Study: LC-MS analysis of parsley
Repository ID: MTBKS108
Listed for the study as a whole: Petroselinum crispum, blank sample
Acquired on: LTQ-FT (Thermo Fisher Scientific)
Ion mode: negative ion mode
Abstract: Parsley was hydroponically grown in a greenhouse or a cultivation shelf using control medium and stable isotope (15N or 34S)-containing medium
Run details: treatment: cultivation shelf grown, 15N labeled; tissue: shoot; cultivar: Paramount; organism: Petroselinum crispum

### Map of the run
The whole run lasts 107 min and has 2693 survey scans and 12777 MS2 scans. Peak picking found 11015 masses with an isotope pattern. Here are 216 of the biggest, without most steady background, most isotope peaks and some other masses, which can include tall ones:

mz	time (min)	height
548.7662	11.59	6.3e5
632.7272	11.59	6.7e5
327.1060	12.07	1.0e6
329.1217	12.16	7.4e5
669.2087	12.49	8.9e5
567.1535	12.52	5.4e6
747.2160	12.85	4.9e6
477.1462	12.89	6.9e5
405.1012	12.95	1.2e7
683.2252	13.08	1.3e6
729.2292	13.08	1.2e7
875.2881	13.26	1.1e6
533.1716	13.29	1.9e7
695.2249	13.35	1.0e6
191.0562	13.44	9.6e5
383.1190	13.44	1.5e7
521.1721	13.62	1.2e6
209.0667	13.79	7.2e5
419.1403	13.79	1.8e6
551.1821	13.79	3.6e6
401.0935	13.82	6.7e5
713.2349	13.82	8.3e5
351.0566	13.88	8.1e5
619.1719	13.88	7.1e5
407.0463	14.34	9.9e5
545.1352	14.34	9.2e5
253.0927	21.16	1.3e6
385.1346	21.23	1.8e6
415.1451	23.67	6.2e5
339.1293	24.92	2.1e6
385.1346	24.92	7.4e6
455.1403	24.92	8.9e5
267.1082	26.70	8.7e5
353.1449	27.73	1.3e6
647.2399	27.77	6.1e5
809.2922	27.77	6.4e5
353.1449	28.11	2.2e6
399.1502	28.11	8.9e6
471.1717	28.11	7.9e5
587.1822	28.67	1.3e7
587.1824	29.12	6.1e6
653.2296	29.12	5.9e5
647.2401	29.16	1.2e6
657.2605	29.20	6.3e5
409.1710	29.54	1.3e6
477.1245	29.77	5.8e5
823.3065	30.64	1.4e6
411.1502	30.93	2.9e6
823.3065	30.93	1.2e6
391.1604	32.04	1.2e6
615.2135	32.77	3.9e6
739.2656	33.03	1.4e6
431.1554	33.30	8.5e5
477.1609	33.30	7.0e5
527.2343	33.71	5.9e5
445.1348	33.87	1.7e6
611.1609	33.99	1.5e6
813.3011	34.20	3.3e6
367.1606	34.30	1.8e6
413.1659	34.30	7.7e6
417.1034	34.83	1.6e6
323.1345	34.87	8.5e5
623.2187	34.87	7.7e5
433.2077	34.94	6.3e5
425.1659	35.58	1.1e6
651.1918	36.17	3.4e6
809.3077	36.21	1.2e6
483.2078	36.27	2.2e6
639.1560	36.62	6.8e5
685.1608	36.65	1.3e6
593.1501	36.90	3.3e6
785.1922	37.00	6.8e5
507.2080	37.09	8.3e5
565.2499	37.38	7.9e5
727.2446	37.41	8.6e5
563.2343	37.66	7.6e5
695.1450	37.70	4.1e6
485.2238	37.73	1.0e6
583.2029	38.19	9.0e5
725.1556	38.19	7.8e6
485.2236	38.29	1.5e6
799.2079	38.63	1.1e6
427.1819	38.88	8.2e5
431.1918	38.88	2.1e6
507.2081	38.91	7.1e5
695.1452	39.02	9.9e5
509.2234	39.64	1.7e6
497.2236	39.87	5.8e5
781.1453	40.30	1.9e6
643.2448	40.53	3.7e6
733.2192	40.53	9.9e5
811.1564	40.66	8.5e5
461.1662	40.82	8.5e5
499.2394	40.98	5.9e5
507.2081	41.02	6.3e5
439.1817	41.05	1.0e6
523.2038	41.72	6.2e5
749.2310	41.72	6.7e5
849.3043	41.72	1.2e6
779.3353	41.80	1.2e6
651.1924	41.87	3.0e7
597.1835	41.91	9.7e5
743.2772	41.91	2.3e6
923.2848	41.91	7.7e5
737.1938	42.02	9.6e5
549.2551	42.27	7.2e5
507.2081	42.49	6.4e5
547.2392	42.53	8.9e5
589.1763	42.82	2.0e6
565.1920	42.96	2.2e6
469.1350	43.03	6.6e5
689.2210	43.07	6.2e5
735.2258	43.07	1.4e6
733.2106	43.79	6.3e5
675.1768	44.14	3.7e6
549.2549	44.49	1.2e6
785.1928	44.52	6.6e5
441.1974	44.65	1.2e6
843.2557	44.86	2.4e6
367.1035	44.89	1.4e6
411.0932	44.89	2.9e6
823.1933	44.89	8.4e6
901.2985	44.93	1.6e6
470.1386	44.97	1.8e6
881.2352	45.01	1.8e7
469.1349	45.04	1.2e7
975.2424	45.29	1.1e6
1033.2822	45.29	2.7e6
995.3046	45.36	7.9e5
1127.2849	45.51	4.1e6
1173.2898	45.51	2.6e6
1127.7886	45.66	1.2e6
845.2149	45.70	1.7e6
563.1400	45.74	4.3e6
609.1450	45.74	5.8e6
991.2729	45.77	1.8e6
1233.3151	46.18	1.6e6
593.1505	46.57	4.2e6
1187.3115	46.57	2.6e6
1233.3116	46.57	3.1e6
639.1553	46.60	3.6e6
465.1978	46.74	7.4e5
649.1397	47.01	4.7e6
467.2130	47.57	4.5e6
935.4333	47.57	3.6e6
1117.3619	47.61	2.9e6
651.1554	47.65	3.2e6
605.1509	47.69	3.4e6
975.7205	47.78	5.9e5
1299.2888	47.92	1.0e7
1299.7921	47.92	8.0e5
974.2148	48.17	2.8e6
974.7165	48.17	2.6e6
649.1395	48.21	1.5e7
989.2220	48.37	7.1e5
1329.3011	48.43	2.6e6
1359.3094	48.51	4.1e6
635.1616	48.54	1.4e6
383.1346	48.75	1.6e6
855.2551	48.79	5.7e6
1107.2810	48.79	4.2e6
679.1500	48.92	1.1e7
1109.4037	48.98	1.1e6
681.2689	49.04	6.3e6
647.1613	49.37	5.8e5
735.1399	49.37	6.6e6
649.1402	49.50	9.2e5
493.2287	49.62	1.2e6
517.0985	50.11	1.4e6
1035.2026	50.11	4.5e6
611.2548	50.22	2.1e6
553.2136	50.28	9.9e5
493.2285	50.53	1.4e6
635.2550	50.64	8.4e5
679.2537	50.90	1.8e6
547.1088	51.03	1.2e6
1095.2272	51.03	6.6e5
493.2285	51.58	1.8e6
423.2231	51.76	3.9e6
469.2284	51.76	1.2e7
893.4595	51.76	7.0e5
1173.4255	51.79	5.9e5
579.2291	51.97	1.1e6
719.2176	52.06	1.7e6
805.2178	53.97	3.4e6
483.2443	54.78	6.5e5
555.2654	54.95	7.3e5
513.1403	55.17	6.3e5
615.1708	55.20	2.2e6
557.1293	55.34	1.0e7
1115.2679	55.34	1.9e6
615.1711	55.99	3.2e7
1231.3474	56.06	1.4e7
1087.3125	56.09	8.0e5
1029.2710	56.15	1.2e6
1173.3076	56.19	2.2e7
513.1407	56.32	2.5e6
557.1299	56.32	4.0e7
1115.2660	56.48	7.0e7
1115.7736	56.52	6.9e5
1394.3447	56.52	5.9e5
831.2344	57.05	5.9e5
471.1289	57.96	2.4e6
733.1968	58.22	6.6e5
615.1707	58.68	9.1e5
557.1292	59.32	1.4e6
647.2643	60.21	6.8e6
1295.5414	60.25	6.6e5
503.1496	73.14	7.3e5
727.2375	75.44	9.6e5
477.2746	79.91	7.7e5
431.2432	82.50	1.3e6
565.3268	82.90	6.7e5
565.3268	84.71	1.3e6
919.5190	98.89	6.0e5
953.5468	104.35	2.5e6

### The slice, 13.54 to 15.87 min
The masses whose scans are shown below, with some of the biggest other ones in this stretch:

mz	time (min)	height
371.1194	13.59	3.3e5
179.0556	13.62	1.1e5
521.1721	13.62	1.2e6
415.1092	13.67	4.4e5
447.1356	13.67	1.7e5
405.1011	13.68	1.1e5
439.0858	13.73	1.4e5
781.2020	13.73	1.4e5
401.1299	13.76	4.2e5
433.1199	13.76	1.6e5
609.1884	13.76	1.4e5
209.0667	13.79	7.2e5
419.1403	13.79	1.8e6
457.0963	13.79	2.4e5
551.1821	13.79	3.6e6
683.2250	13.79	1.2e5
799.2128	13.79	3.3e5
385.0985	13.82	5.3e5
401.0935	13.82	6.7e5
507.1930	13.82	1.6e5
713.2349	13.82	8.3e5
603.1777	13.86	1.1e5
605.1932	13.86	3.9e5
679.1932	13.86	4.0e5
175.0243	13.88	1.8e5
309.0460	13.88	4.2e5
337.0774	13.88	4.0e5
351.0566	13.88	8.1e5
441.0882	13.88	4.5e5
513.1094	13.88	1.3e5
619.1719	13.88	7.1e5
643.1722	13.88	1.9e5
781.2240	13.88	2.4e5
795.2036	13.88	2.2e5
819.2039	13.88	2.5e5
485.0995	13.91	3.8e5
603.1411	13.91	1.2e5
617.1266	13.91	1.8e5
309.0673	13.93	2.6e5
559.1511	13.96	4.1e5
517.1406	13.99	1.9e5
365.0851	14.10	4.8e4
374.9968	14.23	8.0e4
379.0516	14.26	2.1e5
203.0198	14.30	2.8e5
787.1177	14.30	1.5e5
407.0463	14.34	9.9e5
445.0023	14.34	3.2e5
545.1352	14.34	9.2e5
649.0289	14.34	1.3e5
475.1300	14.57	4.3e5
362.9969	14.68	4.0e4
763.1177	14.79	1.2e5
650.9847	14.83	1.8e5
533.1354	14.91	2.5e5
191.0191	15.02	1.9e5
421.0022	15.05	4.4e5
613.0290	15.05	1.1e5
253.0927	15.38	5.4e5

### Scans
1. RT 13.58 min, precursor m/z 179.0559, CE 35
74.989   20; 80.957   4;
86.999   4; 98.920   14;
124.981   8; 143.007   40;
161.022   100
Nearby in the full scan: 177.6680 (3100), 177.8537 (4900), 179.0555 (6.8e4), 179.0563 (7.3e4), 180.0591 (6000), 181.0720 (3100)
Ion formula probably C6H11O6-. This scan alone may not settle the call. Some main peaks are unassigned, so the spectrum may be mixed.

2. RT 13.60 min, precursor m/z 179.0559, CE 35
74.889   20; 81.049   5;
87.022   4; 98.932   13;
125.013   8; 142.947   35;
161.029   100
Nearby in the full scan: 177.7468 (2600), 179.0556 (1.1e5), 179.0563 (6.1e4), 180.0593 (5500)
Ion formula probably C6H11O6-. Some main peaks are unassigned, so the spectrum may be mixed.

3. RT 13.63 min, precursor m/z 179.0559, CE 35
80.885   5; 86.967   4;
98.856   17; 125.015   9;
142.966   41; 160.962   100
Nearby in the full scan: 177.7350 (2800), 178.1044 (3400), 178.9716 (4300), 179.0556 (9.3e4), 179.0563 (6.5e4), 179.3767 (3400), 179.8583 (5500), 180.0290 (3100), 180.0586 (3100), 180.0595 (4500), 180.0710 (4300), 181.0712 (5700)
Ion formula probably C6H11O6-. Some main peaks are unassigned, so the spectrum may be mixed.

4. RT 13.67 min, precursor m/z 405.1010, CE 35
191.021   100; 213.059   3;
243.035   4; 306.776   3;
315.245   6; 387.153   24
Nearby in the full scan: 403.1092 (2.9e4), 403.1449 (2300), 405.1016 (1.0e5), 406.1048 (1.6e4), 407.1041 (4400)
No formula scored well. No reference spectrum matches.

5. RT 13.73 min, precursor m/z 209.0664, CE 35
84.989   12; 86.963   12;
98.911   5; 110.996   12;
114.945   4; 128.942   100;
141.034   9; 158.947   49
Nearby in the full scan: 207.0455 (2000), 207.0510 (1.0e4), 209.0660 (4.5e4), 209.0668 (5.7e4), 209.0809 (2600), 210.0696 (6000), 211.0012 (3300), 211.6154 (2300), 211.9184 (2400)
Ion formula probably C7H13O7-. Another ion of the same compound would help confirm this. Some main peaks are unassigned, so the spectrum may be mixed.

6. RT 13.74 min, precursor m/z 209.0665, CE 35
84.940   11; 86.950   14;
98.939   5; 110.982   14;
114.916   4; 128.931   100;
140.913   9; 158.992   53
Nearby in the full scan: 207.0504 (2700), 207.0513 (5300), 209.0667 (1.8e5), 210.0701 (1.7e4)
Ion formula probably C7H13O7-. This scan alone may not settle the call. Some main peaks are unassigned, so the spectrum may be mixed.

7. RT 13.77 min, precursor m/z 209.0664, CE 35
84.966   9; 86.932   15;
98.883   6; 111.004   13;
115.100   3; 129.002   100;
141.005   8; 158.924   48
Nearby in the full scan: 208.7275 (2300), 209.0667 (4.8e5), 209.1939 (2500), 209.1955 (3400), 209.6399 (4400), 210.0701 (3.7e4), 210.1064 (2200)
Ion formula probably C7H13O7-. Another ion of the same compound would help confirm this. Some main peaks are unassigned, so the spectrum may be mixed.

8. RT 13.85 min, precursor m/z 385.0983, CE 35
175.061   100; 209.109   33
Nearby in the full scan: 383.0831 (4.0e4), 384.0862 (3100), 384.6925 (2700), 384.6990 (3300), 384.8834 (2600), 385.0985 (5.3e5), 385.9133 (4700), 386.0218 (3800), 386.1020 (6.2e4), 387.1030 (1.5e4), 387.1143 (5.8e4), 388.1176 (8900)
Ion formula probably C13H21O13-. This scan alone may not settle the call.
Candidates for C13H22O13 [M-H]-, with the chance of each:
  O=CC(O)C(O)C(O)C(O)C(CO)OC1OC(C(=O)O)C(O)C(O)C1O 0.21
  O=CC(O)C(O)C(OC1OC(C(=O)O)C(O)C(O)C1O)C(O)C(O)CO 0.06
  something else 0.73
Peaks:
  175.061: C7H11O5-

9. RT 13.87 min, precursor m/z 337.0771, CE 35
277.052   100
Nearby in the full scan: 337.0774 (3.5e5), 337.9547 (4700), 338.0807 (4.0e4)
Ion formula probably C12H17O11-. Some main peaks are unassigned, so the spectrum may be mixed.

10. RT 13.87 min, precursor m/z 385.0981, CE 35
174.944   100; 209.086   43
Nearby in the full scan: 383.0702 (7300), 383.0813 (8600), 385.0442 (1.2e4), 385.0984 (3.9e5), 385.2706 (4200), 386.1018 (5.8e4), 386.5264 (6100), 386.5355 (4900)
Ion formula probably C13H21O13-. This scan alone may not settle the call. Some main peaks are unassigned, so the spectrum may be mixed.

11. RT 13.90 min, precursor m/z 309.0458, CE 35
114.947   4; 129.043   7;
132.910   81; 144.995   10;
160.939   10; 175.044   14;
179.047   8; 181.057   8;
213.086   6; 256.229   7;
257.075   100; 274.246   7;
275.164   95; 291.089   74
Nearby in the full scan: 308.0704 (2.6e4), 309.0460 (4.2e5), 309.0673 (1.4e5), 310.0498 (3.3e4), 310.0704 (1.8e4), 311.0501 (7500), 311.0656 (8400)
Reads as inorganic or metal-containing ion. This scan alone may not settle the call.

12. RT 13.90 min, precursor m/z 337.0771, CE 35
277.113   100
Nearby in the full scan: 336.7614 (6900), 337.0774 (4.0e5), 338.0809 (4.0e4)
Ion formula C12H17O11-; adduct and structure open. This scan alone may not settle the call. Some main peaks are unassigned, so the spectrum may be mixed.

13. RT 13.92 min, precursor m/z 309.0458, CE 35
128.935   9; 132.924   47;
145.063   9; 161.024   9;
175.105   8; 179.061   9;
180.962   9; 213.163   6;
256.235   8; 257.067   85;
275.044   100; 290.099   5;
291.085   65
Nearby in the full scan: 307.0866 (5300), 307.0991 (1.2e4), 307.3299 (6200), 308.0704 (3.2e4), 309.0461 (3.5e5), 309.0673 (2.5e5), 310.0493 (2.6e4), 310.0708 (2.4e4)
Reads as inorganic or metal-containing ion. This scan alone may not settle the call.

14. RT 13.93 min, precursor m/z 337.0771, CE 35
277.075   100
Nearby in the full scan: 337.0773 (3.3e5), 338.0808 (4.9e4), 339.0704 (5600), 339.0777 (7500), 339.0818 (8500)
Ion formula C12H17O11-; adduct and structure open. This scan alone may not settle the call.

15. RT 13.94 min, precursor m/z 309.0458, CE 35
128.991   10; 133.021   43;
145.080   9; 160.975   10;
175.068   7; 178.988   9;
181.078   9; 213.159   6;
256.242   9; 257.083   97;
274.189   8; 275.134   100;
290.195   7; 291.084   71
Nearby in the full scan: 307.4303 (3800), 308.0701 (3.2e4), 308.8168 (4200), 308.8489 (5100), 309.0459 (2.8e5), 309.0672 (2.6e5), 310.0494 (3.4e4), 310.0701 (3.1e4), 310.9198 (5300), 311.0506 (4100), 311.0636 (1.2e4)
Reads as inorganic or metal-containing ion. This scan alone may not settle the call.

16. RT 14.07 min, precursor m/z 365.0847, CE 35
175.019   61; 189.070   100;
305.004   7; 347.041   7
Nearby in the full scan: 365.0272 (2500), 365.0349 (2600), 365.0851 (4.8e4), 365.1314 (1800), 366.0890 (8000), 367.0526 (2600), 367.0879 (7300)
Candidate ion formulas, none certain: C13H21N2O6S2- 0.33. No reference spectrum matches.

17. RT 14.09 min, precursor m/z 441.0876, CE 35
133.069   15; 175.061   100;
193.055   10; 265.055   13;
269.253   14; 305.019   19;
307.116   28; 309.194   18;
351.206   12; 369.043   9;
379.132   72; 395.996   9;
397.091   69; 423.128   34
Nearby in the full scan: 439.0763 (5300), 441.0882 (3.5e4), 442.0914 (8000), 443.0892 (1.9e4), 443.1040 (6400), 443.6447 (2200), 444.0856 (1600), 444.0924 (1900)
Mass differences fit C6H8O6 to 265.055. No formula scored well. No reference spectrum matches.

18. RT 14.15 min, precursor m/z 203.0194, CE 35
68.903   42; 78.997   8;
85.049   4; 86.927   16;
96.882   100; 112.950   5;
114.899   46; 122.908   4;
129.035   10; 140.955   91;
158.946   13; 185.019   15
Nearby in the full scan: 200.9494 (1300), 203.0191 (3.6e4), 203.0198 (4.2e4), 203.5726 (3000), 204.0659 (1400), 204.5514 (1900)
Reads as inorganic or metal-containing ion. The spectrum may be mixed.

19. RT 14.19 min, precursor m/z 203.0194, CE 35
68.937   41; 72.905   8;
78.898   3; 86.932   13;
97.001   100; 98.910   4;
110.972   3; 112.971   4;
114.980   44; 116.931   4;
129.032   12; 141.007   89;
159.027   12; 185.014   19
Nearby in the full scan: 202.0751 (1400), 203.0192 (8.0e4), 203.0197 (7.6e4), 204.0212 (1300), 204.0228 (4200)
Ion formula C7H7O7-; adduct and structure open. This scan alone may not settle the call. Some main peaks are unassigned, so the spectrum may be mixed. The spectrum may be mixed.

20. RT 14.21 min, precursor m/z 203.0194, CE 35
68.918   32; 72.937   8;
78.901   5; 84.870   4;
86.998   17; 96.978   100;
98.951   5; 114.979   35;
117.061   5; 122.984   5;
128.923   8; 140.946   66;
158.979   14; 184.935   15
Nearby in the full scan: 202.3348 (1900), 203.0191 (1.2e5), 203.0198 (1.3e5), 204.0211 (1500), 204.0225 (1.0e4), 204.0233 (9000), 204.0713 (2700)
Reads as inorganic or metal-containing ion. The spectrum may be mixed.

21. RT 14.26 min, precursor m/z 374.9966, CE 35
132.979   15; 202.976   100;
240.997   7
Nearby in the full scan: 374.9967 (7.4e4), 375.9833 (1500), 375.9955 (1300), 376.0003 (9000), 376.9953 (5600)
Reads as inorganic or metal-containing ion.

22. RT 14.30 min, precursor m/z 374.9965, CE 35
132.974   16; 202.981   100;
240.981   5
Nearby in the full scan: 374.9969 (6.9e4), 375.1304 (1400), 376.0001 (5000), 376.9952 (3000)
Reads as inorganic or metal-containing ion.

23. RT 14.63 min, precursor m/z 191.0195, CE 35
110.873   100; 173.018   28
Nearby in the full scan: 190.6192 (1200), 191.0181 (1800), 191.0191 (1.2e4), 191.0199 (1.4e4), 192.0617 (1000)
Ion formula C6H7O7-; adduct and structure open. This scan alone may not settle the call. Some main peaks are unassigned, so the spectrum may be mixed. The spectrum may be mixed.

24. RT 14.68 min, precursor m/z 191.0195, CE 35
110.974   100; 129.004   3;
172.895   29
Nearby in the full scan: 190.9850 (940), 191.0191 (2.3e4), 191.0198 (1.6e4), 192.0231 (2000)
Ion formula C6H7O7-; adduct and structure open. This scan alone may not settle the call. Some main peaks are unassigned, so the spectrum may be mixed.

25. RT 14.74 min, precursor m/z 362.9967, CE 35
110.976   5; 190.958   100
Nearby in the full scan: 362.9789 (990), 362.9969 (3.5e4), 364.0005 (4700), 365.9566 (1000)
Reads as inorganic or metal-containing ion.

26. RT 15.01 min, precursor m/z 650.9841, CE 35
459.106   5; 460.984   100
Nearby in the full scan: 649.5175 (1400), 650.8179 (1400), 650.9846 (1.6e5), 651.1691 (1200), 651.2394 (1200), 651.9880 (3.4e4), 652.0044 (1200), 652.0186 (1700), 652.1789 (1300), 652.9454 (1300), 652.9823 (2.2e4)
Reads as inorganic or metal-containing ion.

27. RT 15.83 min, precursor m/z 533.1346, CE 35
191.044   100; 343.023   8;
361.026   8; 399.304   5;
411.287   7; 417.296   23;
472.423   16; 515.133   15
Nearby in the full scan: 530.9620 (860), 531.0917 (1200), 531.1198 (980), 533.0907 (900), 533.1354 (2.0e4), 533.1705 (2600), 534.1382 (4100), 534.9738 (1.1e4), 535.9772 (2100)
Candidate ion formulas, none certain: C31H21N2O7- 0.28. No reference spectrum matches.

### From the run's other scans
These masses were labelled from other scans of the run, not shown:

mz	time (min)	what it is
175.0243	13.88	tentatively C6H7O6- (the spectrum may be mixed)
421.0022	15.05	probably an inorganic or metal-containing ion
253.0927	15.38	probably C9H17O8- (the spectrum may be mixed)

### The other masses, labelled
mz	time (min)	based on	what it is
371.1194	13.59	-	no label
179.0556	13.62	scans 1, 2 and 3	tentatively C6H11O6- (the spectrum may be mixed)
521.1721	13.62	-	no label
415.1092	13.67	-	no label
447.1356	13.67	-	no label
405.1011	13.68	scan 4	no label
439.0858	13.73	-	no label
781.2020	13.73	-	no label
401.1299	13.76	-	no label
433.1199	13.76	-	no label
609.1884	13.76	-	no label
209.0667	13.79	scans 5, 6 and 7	tentatively C7H13O7- (the spectrum may be mixed)
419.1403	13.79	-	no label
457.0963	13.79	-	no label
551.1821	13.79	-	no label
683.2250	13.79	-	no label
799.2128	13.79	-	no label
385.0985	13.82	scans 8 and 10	tentatively C13H21O13-
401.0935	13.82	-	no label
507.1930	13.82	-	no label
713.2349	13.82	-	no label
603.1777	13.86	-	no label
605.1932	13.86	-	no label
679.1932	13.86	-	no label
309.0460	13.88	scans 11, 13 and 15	probably an inorganic or metal-containing ion
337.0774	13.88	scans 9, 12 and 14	tentatively C12H17O11- (the spectrum may be mixed)
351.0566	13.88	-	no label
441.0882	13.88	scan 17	no label
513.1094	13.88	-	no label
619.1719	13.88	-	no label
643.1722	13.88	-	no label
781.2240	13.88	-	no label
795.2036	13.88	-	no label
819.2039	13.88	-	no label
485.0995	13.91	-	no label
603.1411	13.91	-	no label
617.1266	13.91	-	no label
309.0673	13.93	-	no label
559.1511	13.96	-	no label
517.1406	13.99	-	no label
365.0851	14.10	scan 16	no label
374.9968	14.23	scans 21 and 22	probably an inorganic or metal-containing ion
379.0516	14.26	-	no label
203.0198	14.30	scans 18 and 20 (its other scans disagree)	probably an inorganic or metal-containing ion
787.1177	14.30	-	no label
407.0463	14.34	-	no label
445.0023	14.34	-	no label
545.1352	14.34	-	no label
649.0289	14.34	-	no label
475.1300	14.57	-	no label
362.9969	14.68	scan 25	probably an inorganic or metal-containing ion
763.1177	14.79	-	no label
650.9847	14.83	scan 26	probably an inorganic or metal-containing ion
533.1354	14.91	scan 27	no label
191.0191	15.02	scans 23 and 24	probably C6H7O7- (the spectrum may be mixed)
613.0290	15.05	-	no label